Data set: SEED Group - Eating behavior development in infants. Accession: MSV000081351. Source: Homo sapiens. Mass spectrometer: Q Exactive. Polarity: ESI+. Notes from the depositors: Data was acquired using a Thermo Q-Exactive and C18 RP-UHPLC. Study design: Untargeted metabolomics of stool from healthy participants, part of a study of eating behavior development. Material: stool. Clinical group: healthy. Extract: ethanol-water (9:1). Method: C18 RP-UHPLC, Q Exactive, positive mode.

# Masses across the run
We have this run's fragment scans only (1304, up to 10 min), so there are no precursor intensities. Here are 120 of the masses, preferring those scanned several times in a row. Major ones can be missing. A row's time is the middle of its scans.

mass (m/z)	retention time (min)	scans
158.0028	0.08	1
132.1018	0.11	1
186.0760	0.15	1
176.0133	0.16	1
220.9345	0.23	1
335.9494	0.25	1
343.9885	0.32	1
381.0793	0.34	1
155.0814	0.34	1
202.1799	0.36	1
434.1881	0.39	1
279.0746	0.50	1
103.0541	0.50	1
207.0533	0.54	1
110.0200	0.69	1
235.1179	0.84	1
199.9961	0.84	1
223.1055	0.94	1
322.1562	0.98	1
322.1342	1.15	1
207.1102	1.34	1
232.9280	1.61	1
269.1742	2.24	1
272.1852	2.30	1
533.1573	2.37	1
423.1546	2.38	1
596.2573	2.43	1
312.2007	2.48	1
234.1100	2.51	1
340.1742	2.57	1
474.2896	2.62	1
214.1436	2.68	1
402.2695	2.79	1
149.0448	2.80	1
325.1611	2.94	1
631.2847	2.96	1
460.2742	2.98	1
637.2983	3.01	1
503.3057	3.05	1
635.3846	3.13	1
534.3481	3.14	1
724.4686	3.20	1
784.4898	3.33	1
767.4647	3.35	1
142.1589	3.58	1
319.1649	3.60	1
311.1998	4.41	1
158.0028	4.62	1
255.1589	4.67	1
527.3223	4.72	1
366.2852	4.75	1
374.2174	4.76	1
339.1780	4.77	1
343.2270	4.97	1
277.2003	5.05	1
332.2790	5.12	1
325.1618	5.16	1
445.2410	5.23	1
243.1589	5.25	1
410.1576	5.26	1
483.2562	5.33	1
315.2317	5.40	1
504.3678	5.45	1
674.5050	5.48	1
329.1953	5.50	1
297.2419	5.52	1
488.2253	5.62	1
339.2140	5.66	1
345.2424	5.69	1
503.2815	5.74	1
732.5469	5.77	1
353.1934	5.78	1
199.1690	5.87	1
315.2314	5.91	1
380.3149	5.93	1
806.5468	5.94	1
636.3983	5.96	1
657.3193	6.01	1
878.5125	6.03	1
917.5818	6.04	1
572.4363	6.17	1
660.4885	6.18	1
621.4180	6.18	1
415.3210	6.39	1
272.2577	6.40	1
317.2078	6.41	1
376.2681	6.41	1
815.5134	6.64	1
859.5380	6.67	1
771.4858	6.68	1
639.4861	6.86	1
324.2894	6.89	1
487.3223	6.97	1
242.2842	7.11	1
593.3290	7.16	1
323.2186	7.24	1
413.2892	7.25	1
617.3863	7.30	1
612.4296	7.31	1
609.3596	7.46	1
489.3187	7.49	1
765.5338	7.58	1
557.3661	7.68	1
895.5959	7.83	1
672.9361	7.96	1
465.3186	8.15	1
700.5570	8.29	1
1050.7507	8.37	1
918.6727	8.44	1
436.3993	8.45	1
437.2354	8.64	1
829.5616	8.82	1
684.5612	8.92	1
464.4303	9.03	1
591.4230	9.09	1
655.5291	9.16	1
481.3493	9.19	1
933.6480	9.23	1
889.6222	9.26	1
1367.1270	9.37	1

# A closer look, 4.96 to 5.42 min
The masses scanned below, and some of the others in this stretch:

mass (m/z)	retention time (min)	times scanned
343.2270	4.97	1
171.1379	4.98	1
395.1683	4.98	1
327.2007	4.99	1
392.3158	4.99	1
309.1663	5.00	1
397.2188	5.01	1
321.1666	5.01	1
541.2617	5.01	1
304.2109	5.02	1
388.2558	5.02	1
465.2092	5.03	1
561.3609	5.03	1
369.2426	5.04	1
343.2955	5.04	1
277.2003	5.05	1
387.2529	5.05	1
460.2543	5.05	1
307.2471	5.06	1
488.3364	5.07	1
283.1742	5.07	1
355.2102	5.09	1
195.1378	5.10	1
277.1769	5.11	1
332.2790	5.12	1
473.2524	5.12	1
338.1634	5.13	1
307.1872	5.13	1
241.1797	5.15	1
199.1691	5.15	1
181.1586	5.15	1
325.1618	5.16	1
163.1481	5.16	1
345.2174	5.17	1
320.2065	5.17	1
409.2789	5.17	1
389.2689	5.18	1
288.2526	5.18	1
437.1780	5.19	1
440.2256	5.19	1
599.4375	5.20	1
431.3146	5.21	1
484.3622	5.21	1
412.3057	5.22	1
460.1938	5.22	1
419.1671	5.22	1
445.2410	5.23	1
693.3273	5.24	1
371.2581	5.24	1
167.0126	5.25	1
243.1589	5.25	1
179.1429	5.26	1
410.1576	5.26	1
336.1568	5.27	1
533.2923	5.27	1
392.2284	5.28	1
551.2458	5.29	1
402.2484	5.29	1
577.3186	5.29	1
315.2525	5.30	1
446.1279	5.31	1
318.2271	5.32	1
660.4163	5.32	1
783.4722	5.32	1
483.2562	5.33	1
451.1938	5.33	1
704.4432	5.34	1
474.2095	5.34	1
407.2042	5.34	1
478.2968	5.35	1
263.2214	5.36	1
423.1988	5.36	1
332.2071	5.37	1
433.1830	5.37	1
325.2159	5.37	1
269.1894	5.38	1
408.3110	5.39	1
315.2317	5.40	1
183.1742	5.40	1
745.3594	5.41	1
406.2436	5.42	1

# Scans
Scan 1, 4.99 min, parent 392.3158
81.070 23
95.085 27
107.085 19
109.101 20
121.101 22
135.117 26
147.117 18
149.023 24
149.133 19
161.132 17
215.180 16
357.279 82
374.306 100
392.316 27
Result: The ion is C24H42NO3+. Confidence 1.00. Likely class: Steroids and steroid derivatives.
Peaks: 392.316 C24H42NO3+ precursor; 374.306 C24H40NO2+ (H2O lost); 357.279 C24H37O2+ (H2O + NH3 lost); 215.180 C16H23+; 161.132 C12H17+; 149.133 C11H17+; 149.023 C8H5O3+; 147.117 C11H15+; 135.117 C10H15+; 121.101 C9H13+; 109.101 C8H13+; 107.085 C8H11+; 95.085 C7H11+; 81.070 C6H9+

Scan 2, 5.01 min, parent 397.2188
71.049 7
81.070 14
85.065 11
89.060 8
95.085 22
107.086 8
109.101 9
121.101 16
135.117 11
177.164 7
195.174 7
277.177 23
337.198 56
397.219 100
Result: Likely formula C19H34O7 ([M+Na]+, ion C19H34NaO7+). Confidence 0.94.
Peaks: 397.219 C19H34NaO7+ precursor; 337.198 C17H30NaO5+ (C2H4O2 lost); 277.177 C15H26NaO3+; 195.174 C13H23O+; 177.164 C13H21+; 135.117 C10H15+; 121.101 C9H13+; 109.101 C8H13+; 107.086 C8H11+; 95.085 C7H11+; 89.060 C4H9O2+; 85.065 C5H9O+; 81.070 C6H9+; 71.049 C4H7O+

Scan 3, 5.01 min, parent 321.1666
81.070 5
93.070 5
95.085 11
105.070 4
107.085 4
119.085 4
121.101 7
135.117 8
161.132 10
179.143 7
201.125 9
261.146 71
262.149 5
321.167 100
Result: Likely formula C16H26O5 ([M+Na]+, ion C16H26NaO5+). Confidence 0.93.
Peaks: 321.167 C16H26NaO5+ precursor; 261.146 C14H22NaO3+ (C2H4O2 lost); 201.125 C12H18NaO+; 179.143 C12H19O+; 161.132 C12H17+; 135.117 C10H15+; 121.101 C9H13+; 119.085 C9H11+; 107.085 C8H11+; 105.070 C8H9+; 95.085 C7H11+; 93.070 C7H9+; 81.070 C6H9+

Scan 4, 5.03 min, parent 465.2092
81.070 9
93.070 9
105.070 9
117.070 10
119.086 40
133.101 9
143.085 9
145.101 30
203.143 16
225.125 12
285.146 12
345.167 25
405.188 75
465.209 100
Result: Likely formula C22H34O9 ([M+Na]+, ion C22H34NaO9+). Confidence 0.97.
Peaks: 465.209 C22H34NaO9+ precursor; 405.188 C20H30NaO7+ (C2H4O2 lost); 345.167 C18H26NaO5+; 285.146 C16H22NaO3+; 225.125 C14H18NaO+; 203.143 C14H19O+; 145.101 C11H13+; 143.085 C11H11+; 119.086 C9H11+; 117.070 C9H9+; 105.070 C8H9+; 93.070 C7H9+; 81.070 C6H9+

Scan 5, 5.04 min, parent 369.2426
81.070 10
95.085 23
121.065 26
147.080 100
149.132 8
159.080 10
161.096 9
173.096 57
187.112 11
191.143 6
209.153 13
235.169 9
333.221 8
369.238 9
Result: Level 3: related to the [M+H-H2O]+ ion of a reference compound, CC(CCCO)C1CCC2C3C(O)CC4=CC(=O)C=CC4(C)C3CCC12C, with +O -H2 (+13.9793 Da). Ion formula C24H33O3+. The scaffold is a hypothesis.
Peaks: 369.238 C24H33O3+ precursor; 191.143 C13H19O+; 187.112 C13H15O+; 173.096 C12H13O+; 161.096 C11H13O+; 159.080 C11H11O+; 149.132 C11H17+; 147.080 C10H11O+; 121.065 C8H9O+; 95.085 C7H11+

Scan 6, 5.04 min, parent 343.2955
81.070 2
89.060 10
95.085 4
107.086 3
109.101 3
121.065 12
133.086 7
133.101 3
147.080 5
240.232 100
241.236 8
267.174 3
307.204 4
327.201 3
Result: The ion is C19H39N2O3+. Confidence 1.00. Likely class: Carboxylic acids and derivatives.
Peaks: 240.232 C15H30NO+; 147.080 C10H11O+; 121.065 C8H9O+

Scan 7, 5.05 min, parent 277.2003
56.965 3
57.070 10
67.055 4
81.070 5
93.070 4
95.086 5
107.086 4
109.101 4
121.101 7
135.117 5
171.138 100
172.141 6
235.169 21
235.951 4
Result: Likely formula C14H28O5 ([M+H]+, ion C14H29O5+). Confidence 0.96. Likely class: Fatty Acyls.
Ranked candidates for C14H28O5 [M+H]+: 2-[2-(2-hydroxyethoxy)ethoxy]ethyl octanoate, CCCCCCCC(=O)OCCOCCOCCO 34%; 2-[2-(2-hydroxyethoxy)ethoxy]ethyl 2-ethylhexanoate, CCCCC(CC)C(=O)OCCOCCOCCO 4%; not listed 62%
Peaks: 171.138 C10H19O2+; 135.117 C10H15+; 121.101 C9H13+; 109.101 C8H13+; 107.086 C8H11+; 95.086 C7H11+; 93.070 C7H9+; 81.070 C6H9+; 67.055 C5H7+; 57.070 C4H9+

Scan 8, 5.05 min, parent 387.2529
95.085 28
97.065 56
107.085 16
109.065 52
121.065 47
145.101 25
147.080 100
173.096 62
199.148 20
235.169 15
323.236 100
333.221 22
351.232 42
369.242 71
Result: The ion is C24H35O4+. Confidence 1.00. Likely class: Steroids and steroid derivatives.
Peaks: 369.242 C24H33O3+ (H2O lost); 351.232 C24H31O2+ (2 H2O lost); 333.221 C24H29O+ (3 H2O lost); 323.236 C23H31O+ (CH2O2 + H2O lost); 235.169 C15H23O2+; 199.148 C15H19+; 173.096 C12H13O+; 147.080 C10H11O+; 145.101 C11H13+; 121.065 C8H9O+; 109.065 C7H9O+; 107.085 C8H11+; 97.065 C6H9O+; 95.085 C7H11+

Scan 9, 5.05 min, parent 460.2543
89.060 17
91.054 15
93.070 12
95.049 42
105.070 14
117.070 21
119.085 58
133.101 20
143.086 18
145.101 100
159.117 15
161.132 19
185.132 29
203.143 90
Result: Elutes with scan 4, and together they fit one molecule, C22H34O9, as [M+Na]+ there and [M+NH4]+ here. The ion is then C22H38NO9+.
Peaks: 203.143 C14H19O+; 185.132 C14H17+; 161.132 C12H17+; 159.117 C12H15+; 145.101 C11H13+; 143.086 C11H11+; 119.085 C9H11+; 117.070 C9H9+; 105.070 C8H9+; 95.049 C6H7O+; 93.070 C7H9+; 91.054 C7H7+; 89.060 C4H9O2+

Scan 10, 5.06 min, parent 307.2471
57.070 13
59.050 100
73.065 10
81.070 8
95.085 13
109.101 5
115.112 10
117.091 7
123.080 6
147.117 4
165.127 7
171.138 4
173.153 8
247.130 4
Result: Likely formula C16H34O5 ([M+H]+, ion C16H35O5+). Confidence 0.95. Likely class: Organooxygen compounds.
Ranked candidates for C16H34O5 [M+H]+: 3-[3-[3-(3-butoxypropoxy)propoxy]propoxy]propan-1-ol, CCCCOCCCOCCCOCCCOCCCO 22%; CCCCOCC(C)OCC(C)OCC(C)OCC(C)O 14%; not listed 64%
Peaks: 173.153 C10H21O2+; 165.127 C11H17O+; 147.117 C11H15+; 123.080 C8H11O+; 117.091 C6H13O2+; 115.112 C7H15O+; 109.101 C8H13+; 95.085 C7H11+; 81.070 C6H9+; 73.065 C4H9O+; 59.050 C3H7O+; 57.070 C4H9+

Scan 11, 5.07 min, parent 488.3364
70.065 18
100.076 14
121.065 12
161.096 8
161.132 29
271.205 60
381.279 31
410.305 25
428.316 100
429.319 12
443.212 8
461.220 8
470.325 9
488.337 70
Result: The ion is C29H46NO5+. Confidence 1.00. Likely class: Steroids and steroid derivatives.
Peaks: 488.337 C29H46NO5+ precursor; 470.325 C29H44NO4+ (H2O lost); 428.316 C27H42NO3+ (C2H4O2 lost); 410.305 C27H40NO2+ (C2H6O3 lost); 381.279 C26H37O2+; 271.205 C19H27O+; 161.132 C12H17+; 161.096 C11H13O+; 121.065 C8H9O+; 100.076 C5H10NO+; 70.065 C4H8N+

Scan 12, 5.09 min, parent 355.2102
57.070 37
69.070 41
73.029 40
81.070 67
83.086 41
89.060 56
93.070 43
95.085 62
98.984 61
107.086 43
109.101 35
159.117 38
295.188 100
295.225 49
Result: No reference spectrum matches. No confident formula. By mass alone: 159.117 C12H15+, 109.101 C8H13+, 107.086 C8H11+, 95.085 C7H11+, 93.070 C7H9+, 89.060 C4H9O2+, 83.086 C6H11+, 81.070 C6H9+, 73.029 C3H5O2+, 69.070 C5H9+, 57.070 C4H9+. Commonly read as 89.060 (polyethylene glycol unit), though other structures fit.

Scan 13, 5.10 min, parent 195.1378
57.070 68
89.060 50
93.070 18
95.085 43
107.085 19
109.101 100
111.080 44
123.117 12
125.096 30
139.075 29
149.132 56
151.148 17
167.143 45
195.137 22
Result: The ion is C12H19O2+. Confidence 1.00.
Peaks: 195.137 C12H19O2+ precursor; 167.143 C11H19O+ (CO lost); 151.148 C11H19+ (CO2 lost); 149.132 C11H17+ (CH2O2 lost); 139.075 C8H11O2+ (C4H8 lost); 125.096 C8H13O+ (C4H6O lost); 123.117 C9H15+ (C3H4O2 lost); 111.080 C7H11O+ (C5H8O lost); 109.101 C8H13+ (C4H6O2 lost); 107.085 C8H11+ (C4H8O2 lost); 95.085 C7H11+; 93.070 C7H9+; 57.070 C4H9+

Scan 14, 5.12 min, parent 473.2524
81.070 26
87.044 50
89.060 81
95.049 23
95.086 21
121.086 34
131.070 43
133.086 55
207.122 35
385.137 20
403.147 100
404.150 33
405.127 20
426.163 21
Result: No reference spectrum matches. No confident formula. By mass alone: 131.070 C6H11O3+, 121.086 C5H13O3+, 95.086 C7H11+, 95.049 C6H7O+, 89.060 C4H9O2+, 87.044 C4H7O2+, 81.070 C6H9+. Commonly read as 89.060 (polyethylene glycol unit), though other structures fit.

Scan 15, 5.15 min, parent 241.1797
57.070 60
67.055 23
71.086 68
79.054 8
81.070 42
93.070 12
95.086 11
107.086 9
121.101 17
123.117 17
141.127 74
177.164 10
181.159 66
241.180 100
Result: The ion is C14H25O3+. Confidence 1.00.
Peaks: 241.180 C14H25O3+ precursor; 181.159 C12H21O+ (C2H4O2 lost); 177.164 C13H21+ (CH2O2 + H2O lost); 141.127 C9H17O+; 123.117 C9H15+; 121.101 C9H13+; 107.086 C8H11+; 95.086 C7H11+; 93.070 C7H9+; 81.070 C6H9+; 79.054 C6H7+; 71.086 C5H11+; 67.055 C5H7+; 57.070 C4H9+

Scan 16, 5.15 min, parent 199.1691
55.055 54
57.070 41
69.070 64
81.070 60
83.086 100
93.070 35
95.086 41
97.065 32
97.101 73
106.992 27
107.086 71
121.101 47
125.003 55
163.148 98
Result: The ion is C12H23O2+. Confidence 1.00.
Peaks: 163.148 C12H19+ (2 H2O lost); 121.101 C9H13+; 107.086 C8H11+; 97.101 C7H13+; 97.065 C6H9O+; 95.086 C7H11+; 93.070 C7H9+; 83.086 C6H11+; 81.070 C6H9+; 69.070 C5H9+; 57.070 C4H9+; 55.055 C4H7+

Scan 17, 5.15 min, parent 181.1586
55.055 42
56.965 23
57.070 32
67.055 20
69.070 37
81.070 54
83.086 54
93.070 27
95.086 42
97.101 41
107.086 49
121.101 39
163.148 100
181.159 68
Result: The ion is C12H21O+. Confidence 1.00.
Peaks: 181.159 C12H21O+ precursor; 163.148 C12H19+ (H2O lost); 121.101 C9H13+ (C3H8O lost); 107.086 C8H11+ (C4H10O lost); 97.101 C7H13+ (C5H8O lost); 95.086 C7H11+ (C5H10O lost); 93.070 C7H9+ (C5H12O lost); 83.086 C6H11+ (C6H10O lost); 81.070 C6H9+; 69.070 C5H9+; 67.055 C5H7+; 57.070 C4H9+; 55.055 C4H7+

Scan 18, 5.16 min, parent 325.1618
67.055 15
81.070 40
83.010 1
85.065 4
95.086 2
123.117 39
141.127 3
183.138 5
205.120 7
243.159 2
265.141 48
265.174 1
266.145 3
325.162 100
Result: Likely formula C15H26O6 ([M+Na]+, ion C15H26NaO6+). Confidence 1.00. Likely class: Carboxylic acids and derivatives.
Ranked candidates for C15H26O6 [M+Na]+: (3,6-diacetyloxy-2,4-dimethylheptyl) acetate, CC(=O)OCC(C)C(OC(C)=O)C(C)CC(C)OC(C)=O 5%; [(3R,4S,6R)-4,6-diacetyloxy-7-methyloctan-3-yl] acetate, CCC(OC(C)=O)C(CC(OC(C)=O)C(C)C)OC(C)=O 4%; CCCCCC(OC(C)=O)C(CCOC(C)=O)OC(C)=O (in silico) 3%; not listed 88%
Peaks: 325.162 C15H26NaO6+ precursor; 265.141 C13H22NaO4+ (C2H4O2 lost); 243.159 C13H23O4+ (C2H3NaO2 lost); 205.120 C11H18NaO2+; 183.138 C11H19O2+; 141.127 C9H17O+; 123.117 C9H15+; 95.086 C7H11+; 85.065 C5H9O+; 81.070 C6H9+; 67.055 C5H7+

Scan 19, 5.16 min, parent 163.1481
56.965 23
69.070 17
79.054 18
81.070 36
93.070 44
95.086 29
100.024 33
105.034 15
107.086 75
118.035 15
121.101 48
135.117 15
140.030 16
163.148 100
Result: The ion is C12H19+. Confidence 1.00.
Peaks: 163.148 C12H19+ precursor; 135.117 C10H15+ (C2H4 lost); 121.101 C9H13+ (C3H6 lost); 107.086 C8H11+ (C4H8 lost); 95.086 C7H11+ (C5H8 lost); 93.070 C7H9+ (C5H10 lost); 81.070 C6H9+ (C6H10 lost); 79.054 C6H7+ (C6H12 lost); 69.070 C5H9+ (C7H10 lost)

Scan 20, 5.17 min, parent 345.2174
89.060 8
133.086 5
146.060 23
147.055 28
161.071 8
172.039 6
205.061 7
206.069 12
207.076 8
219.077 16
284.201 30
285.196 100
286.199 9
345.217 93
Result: Likely formula C20H28N2O3 ([M+H]+, ion C20H29N2O3+). Confidence 0.86.
Peaks: 345.217 C20H29N2O3+ precursor; 285.196 C18H25N2O+ (C2H4O2 lost); 284.201 C19H26NO+ (CH3NO2 lost); 219.077 C11H11N2O3+; 207.076 C10H11N2O3+; 206.069 C10H10N2O3+•; 205.061 C10H9N2O3+; 172.039 C10H6NO2+; 161.071 C9H9N2O+; 147.055 C8H7N2O+; 146.060 C9H8NO+

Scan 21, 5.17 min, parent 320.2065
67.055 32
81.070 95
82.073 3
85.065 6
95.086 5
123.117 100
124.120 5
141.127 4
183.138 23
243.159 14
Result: Elutes with scan 18, and the two masses fit one molecule, C15H26O6, as [M+Na]+ there and [M+NH4]+ here. So this ion is probably C15H30NO6+.
Ranked candidates for C15H26O6 [M+NH4]+: 2,2-bis(acetyloxymethyl)heptyl acetate, CCCCCC(COC(C)=O)(COC(C)=O)COC(C)=O 32%; (6,7-diacetyloxy-5-ethylheptyl) acetate, CCC(CCCCOC(C)=O)C(COC(C)=O)OC(C)=O 4%; CCCCCCC(OC(C)=O)C(COC(C)=O)OC(C)=O (in silico) 4%; not listed 60%
Peaks: 243.159 C13H23O4+ (C2H7NO2 lost); 183.138 C11H19O2+; 141.127 C9H17O+; 123.117 C9H15+; 95.086 C7H11+; 85.065 C5H9O+; 81.070 C6H9+; 67.055 C5H7+

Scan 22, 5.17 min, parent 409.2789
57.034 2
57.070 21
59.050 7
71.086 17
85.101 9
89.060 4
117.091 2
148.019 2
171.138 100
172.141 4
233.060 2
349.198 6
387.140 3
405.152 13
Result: Likely formula C20H40O8 ([M+H]+, ion C20H41O8+). Confidence 0.93. Likely class: Fatty Acyls.
Ranked candidates for C20H40O8 [M+H]+: CCCCC(CC)C(=O)OCCOCCOCCOCCOCCOCCO 22%; CCCCCCCC(=O)OCCOCCOCCOCCOCCOCCO 9%; not listed 69%
Peaks: 171.138 C10H19O2+; 89.060 C4H9O2+; 85.101 C6H13+; 71.086 C5H11+; 59.050 C3H7O+; 57.070 C4H9+

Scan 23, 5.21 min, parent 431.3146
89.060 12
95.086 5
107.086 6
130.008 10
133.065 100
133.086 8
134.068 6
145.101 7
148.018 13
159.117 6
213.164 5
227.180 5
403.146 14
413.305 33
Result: The ion is C27H43O4+. Confidence 1.00. Likely class: Steroids and steroid derivatives.
Peaks: 413.305 C27H41O3+ (H2O lost); 227.180 C17H23+; 213.164 C16H21+; 159.117 C12H15+; 145.101 C11H13+; 133.065 C9H9O+; 107.086 C8H11+; 95.086 C7H11+

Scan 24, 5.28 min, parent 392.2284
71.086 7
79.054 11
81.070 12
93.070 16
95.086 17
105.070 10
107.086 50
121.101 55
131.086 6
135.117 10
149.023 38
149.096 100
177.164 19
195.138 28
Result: Likely formula C18H30O8 ([M+NH4]+, ion C18H34NO8+). Confidence 0.97.
Peaks: 195.138 C12H19O2+; 177.164 C13H21+; 149.096 C10H13O+; 149.023 C8H5O3+; 135.117 C10H15+; 131.086 C10H11+; 121.101 C9H13+; 107.086 C8H11+; 105.070 C8H9+; 95.086 C7H11+; 93.070 C7H9+; 81.070 C6H9+; 79.054 C6H7+; 71.086 C5H11+

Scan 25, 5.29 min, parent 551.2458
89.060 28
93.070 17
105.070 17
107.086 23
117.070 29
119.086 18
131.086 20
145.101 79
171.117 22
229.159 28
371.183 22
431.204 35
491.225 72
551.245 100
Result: Likely formula C26H40O11 ([M+Na]+, ion C26H40NaO11+). Confidence 0.99.
Peaks: 551.245 C26H40NaO11+ precursor; 491.225 C24H36NaO9+ (C2H4O2 lost); 371.183 C20H28NaO5+; 229.159 C16H21O+; 171.117 C13H15+; 145.101 C11H13+; 131.086 C10H11+; 119.086 C9H11+; 117.070 C9H9+; 107.086 C8H11+; 105.070 C8H9+; 93.070 C7H9+; 89.060 C4H9O2+

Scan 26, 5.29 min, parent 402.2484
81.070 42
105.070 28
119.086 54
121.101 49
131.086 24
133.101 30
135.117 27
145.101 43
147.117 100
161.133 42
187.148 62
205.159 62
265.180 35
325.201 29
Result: Likely formula C20H32O7 ([M+NH4]+, ion C20H36NO7+). Confidence 0.99.
Peaks: 325.201 C18H29O5+ (C2H7NO2 lost); 265.180 C16H25O3+; 205.159 C14H21O+; 187.148 C14H19+; 161.133 C12H17+; 147.117 C11H15+; 145.101 C11H13+; 135.117 C10H15+; 131.086 C10H11+; 121.101 C9H13+; 119.086 C9H11+; 105.070 C8H9+; 81.070 C6H9+

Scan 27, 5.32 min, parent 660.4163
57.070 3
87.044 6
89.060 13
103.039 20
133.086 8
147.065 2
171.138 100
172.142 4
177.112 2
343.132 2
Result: [M+NH4]+ of C30H58O14, probably CCCCCCCC(=O)OCCOCCOCCOCCOCCOCCOCCOCCOCCOCCOCC(=O)O. Confidence 0.71. Likely class: Carboxylic acids and derivatives.
Ranked candidates for C30H58O14 [M+NH4]+: CCCCCCCC(=O)OCCOCCOCCOCCOCCOCCOCCOCCOCCOCCOCC(=O)O 71%; not listed 29%
Peaks: 171.138 C10H19O2+ (*CCOC(=O)CCCCCCC); 103.039 C4H7O3+ (*CCOCC(=O)O); 89.060 C4H9O2+; 87.044 C4H7O2+

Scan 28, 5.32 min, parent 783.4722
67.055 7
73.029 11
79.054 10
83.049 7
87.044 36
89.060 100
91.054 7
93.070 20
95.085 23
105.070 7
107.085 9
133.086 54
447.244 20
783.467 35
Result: Tentatively CCCCCCCC(=O)OCCOCCOCCOCCOCCOCCOCCOCCOCCOCCOCCOCCOCCOCCO (C36H72O16, [M+Na]+). Another ion of the same compound would help confirm this. Confidence 0.57.
Peaks: 783.467 C36H72NaO16+ precursor; 447.244 C18H39O12+; 107.085 C8H11+; 105.070 C8H9+; 95.085 C7H11+; 93.070 C7H9+; 91.054 C7H7+; 89.060 C4H9O2+; 87.044 C4H7O2+; 83.049 C5H7O+; 79.054 C6H7+; 73.029 C3H5O2+; 67.055 C5H7+

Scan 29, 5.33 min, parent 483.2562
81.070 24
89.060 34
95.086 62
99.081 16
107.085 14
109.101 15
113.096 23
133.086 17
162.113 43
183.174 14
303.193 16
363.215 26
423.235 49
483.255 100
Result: Ion formula probably C23H40NaO9+. Confidence 0.59.
Peaks: 483.255 C23H40NaO9+ precursor; 423.235 C21H36NaO7+ (C2H4O2 lost); 363.215 C19H32NaO5+; 303.193 C17H28NaO3+; 183.174 C12H23O+; 113.096 C7H13O+; 109.101 C8H13+; 107.085 C8H11+; 99.081 C6H11O+; 95.086 C7H11+; 89.060 C4H9O2+; 81.070 C6H9+

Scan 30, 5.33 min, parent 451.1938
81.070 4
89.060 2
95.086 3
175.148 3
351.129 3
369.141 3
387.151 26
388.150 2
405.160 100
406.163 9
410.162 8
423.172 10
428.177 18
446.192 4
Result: Ion formula probably C21H32NaO9+. Another ion of the same compound would help confirm this. Much of the strong signal is not assigned to this ion.

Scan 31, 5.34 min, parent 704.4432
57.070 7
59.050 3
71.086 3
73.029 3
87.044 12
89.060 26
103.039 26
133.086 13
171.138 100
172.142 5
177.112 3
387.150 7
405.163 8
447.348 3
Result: Tentatively CCCCCCCC(=O)OCCOCCOCCOCCOCCOCCOCCOCCOCCOCCOCCOCC(=O)O (C32H62O15, [M+NH4]+). Confidence 0.53. Likely class: Carboxylic acids and derivatives.
Ranked candidates for C32H62O15 [M+NH4]+: CCCCCCCC(=O)OCCOCCOCCOCCOCCOCCOCCOCCOCCOCCOCCOCC(=O)O 53%; CCCCCCCC(=O)OCCOC(=O)COCCOCCOCCOCCOCCOCCOCCOCCOCCOCCO (in silico) 3%; not listed 44%
Peaks: 405.163 C14H29O13+; 387.150 C14H27O12+; 171.138 C10H19O2+; 103.039 C4H7O3+; 89.060 C4H9O2+; 87.044 C4H7O2+; 57.070 C4H9+

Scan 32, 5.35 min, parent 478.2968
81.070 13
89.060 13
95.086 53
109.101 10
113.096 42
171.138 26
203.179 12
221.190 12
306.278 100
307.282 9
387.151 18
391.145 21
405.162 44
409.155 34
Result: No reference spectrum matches. No confident formula. By mass alone: 109.101 C8H13+, 95.086 C7H11+, 89.060 C4H9O2+, 81.070 C6H9+.

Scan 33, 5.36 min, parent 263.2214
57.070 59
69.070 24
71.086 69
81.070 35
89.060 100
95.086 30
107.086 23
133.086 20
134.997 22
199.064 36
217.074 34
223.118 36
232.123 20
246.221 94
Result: Ion formula probably C14H31O4+. Confidence 0.59.
Ranked candidates for C14H30O4 [M+H]+: 2-[2-[2-(2-ethylhexoxy)ethoxy]ethoxy]ethanol, CCCCC(CC)COCCOCCOCCO 21%; 2-[2-(2-octoxyethoxy)ethoxy]ethanol, CCCCCCCCOCCOCCOCCO 3%; not listed 76%
Peaks: 107.086 C8H11+; 95.086 C7H11+; 81.070 C6H9+; 71.086 C5H11+; 69.070 C5H9+; 57.070 C4H9+

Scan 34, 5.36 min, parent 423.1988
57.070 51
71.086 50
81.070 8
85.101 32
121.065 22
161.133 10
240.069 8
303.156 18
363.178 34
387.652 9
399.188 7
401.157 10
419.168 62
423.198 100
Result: Likely formula C20H32O8 ([M+Na]+, ion C20H32NaO8+). Confidence 0.91.
Peaks: 423.198 C20H32NaO8+ precursor; 363.178 C18H28NaO6+ (C2H4O2 lost); 303.156 C16H24NaO4+; 161.133 C12H17+; 121.065 C8H9O+; 85.101 C6H13+; 81.070 C6H9+; 71.086 C5H11+; 57.070 C4H9+

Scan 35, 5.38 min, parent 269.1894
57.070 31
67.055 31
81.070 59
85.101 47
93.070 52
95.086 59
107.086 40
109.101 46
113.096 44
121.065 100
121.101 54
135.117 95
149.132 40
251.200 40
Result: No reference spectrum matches. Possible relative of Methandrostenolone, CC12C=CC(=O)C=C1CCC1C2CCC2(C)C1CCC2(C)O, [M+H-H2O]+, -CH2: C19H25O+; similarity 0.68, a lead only. Candidate ion formulas, none certain: C19H25O+, score 0.80. If C19H25O+: fragments: 149.132 C11H17+, 135.117 C10H15+, 121.101 C9H13+, 121.065 C8H9O+, 113.096 C7H13O+, 109.101 C8H13+, 107.086 C8H11+, 95.086 C7H11+, 93.070 C7H9+, 85.101 C6H13+, 81.070 C6H9+, 67.055 C5H7+, 57.070 C4H9+.

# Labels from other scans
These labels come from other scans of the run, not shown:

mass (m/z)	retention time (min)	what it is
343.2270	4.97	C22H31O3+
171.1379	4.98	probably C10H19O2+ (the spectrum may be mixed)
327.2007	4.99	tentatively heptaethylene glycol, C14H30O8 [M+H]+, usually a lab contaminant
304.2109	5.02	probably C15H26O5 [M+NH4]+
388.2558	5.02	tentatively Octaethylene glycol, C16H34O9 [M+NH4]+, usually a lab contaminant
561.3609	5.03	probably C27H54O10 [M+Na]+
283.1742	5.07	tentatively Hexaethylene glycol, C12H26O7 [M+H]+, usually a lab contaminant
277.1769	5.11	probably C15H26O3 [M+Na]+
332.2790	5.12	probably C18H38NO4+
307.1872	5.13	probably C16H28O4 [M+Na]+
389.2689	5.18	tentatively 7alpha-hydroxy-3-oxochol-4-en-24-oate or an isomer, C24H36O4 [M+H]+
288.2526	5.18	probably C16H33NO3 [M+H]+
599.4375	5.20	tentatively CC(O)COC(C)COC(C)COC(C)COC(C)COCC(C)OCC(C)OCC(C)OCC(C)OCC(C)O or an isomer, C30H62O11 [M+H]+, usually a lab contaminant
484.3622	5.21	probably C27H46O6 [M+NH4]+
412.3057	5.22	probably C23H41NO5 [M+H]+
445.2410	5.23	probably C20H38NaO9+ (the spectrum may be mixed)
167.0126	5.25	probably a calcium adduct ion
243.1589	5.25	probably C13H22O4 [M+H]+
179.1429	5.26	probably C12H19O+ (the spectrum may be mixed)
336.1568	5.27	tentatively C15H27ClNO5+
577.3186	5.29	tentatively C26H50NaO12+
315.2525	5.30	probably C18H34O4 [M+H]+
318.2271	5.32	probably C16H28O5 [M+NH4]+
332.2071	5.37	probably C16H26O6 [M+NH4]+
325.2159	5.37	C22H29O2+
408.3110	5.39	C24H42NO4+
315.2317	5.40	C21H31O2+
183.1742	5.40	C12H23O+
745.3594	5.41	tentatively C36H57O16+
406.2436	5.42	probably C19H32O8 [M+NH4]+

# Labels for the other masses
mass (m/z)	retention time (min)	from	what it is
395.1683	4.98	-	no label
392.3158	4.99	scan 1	C24H42NO3+
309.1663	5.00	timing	probably [M+Na]+ of the molecule that gives 304.2109 (C15H26O5)
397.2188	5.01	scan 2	probably C19H34O7 [M+Na]+
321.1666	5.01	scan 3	probably C16H26O5 [M+Na]+
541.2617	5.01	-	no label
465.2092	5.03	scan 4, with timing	probably [M+Na]+ of the molecule that gives 460.2543 (C22H34O9)
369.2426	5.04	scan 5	C24H33O3+
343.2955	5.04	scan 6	C19H39N2O3+
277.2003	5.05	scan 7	probably C14H28O5 [M+H]+
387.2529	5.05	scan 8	C24H35O4+
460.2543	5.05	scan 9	probably C22H34O9 [M+NH4]+
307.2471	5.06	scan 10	probably C16H34O5 [M+H]+
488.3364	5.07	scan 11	C29H46NO5+
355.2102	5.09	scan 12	no label
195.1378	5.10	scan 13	C12H19O2+
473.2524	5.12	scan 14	no label
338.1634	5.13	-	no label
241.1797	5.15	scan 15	C14H25O3+
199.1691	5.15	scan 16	C12H23O2+
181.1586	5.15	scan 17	C12H21O+
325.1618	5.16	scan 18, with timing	probably [M+Na]+ of the molecule that gives 320.2065 (C15H26O6)
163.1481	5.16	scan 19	C12H19+
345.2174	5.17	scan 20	probably C20H28N2O3 [M+H]+
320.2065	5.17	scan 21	probably C15H26O6 [M+NH4]+
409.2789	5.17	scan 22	probably C20H40O8 [M+H]+
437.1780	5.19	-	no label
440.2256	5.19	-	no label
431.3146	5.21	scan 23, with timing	probably [M+H-2H2O]+ of the molecule that gives 484.3622 (C27H46O6)
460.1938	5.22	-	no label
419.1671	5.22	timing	probably [M+2Na-H]+ of the molecule that gives 392.2284 (C18H30O8)
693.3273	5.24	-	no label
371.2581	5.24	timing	probably [M+H-H2O]+ of the molecule that gives 389.2689 (tentatively 7alpha-hydroxy-3-oxochol-4-en-24-oate or an isomer)
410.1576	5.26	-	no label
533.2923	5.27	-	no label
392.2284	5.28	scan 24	probably C18H30O8 [M+NH4]+
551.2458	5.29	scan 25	probably C26H40O11 [M+Na]+
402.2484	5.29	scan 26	probably C20H32O7 [M+NH4]+
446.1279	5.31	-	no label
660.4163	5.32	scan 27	likely CCCCCCCC(=O)OCCOCCOCCOCCOCCOCCOCCOCCOCCOCCOCC(=O)O, C30H58O14 [M+NH4]+, usually a lab contaminant
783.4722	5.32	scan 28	tentatively CCCCCCCC(=O)OCCOCCOCCOCCOCCOCCOCCOCCOCCOCCOCCOCCOCCOCCO, C36H72O16 [M+Na]+, usually a lab contaminant
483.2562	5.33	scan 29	tentatively C23H40NaO9+
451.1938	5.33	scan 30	tentatively C21H32NaO9+ (the spectrum may be mixed)
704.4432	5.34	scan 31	tentatively CCCCCCCC(=O)OCCOCCOCCOCCOCCOCCOCCOCCOCCOCCOCCOCC(=O)O, C32H62O15 [M+NH4]+, usually a lab contaminant
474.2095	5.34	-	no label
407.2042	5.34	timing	probably [M+Na]+ of the molecule that gives 402.2484 (C20H32O7)
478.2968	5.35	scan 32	no label
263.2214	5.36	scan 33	tentatively C14H31O4+
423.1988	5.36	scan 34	probably C20H32O8 [M+Na]+
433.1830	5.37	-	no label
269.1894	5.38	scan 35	no label

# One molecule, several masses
- At 5.02 min, 2 masses probably come from one molecule, C15H26O5: 304.2109 [M+NH4]+ and 309.1663 [M+Na]+.
- At 5.05 min, 2 masses probably come from one molecule, C22H34O9: 460.2543 [M+NH4]+ and 465.2092 [M+Na]+.
- At 5.17 min, 2 masses probably come from one molecule, C15H26O6: 320.2065 [M+NH4]+ and 325.1618 [M+Na]+.
- At 5.18 min, 2 masses probably come from one molecule, tentatively 7alpha-hydroxy-3-oxochol-4-en-24-oate or an isomer (C24H36O4): 389.2689 [M+H]+ and 371.2581 [M+H-H2O]+.
- At 5.21 min, 2 masses probably come from one molecule, C27H46O6: 484.3622 [M+NH4]+ and 431.3146 [M+H-2H2O]+.
- At 5.28 min, 2 masses probably come from one molecule, C18H30O8: 392.2284 [M+NH4]+ and 419.1671 [M+2Na-H]+.
- At 5.29 min, 2 masses probably come from one molecule, C20H32O7: 402.2484 [M+NH4]+ and 407.2042 [M+Na]+.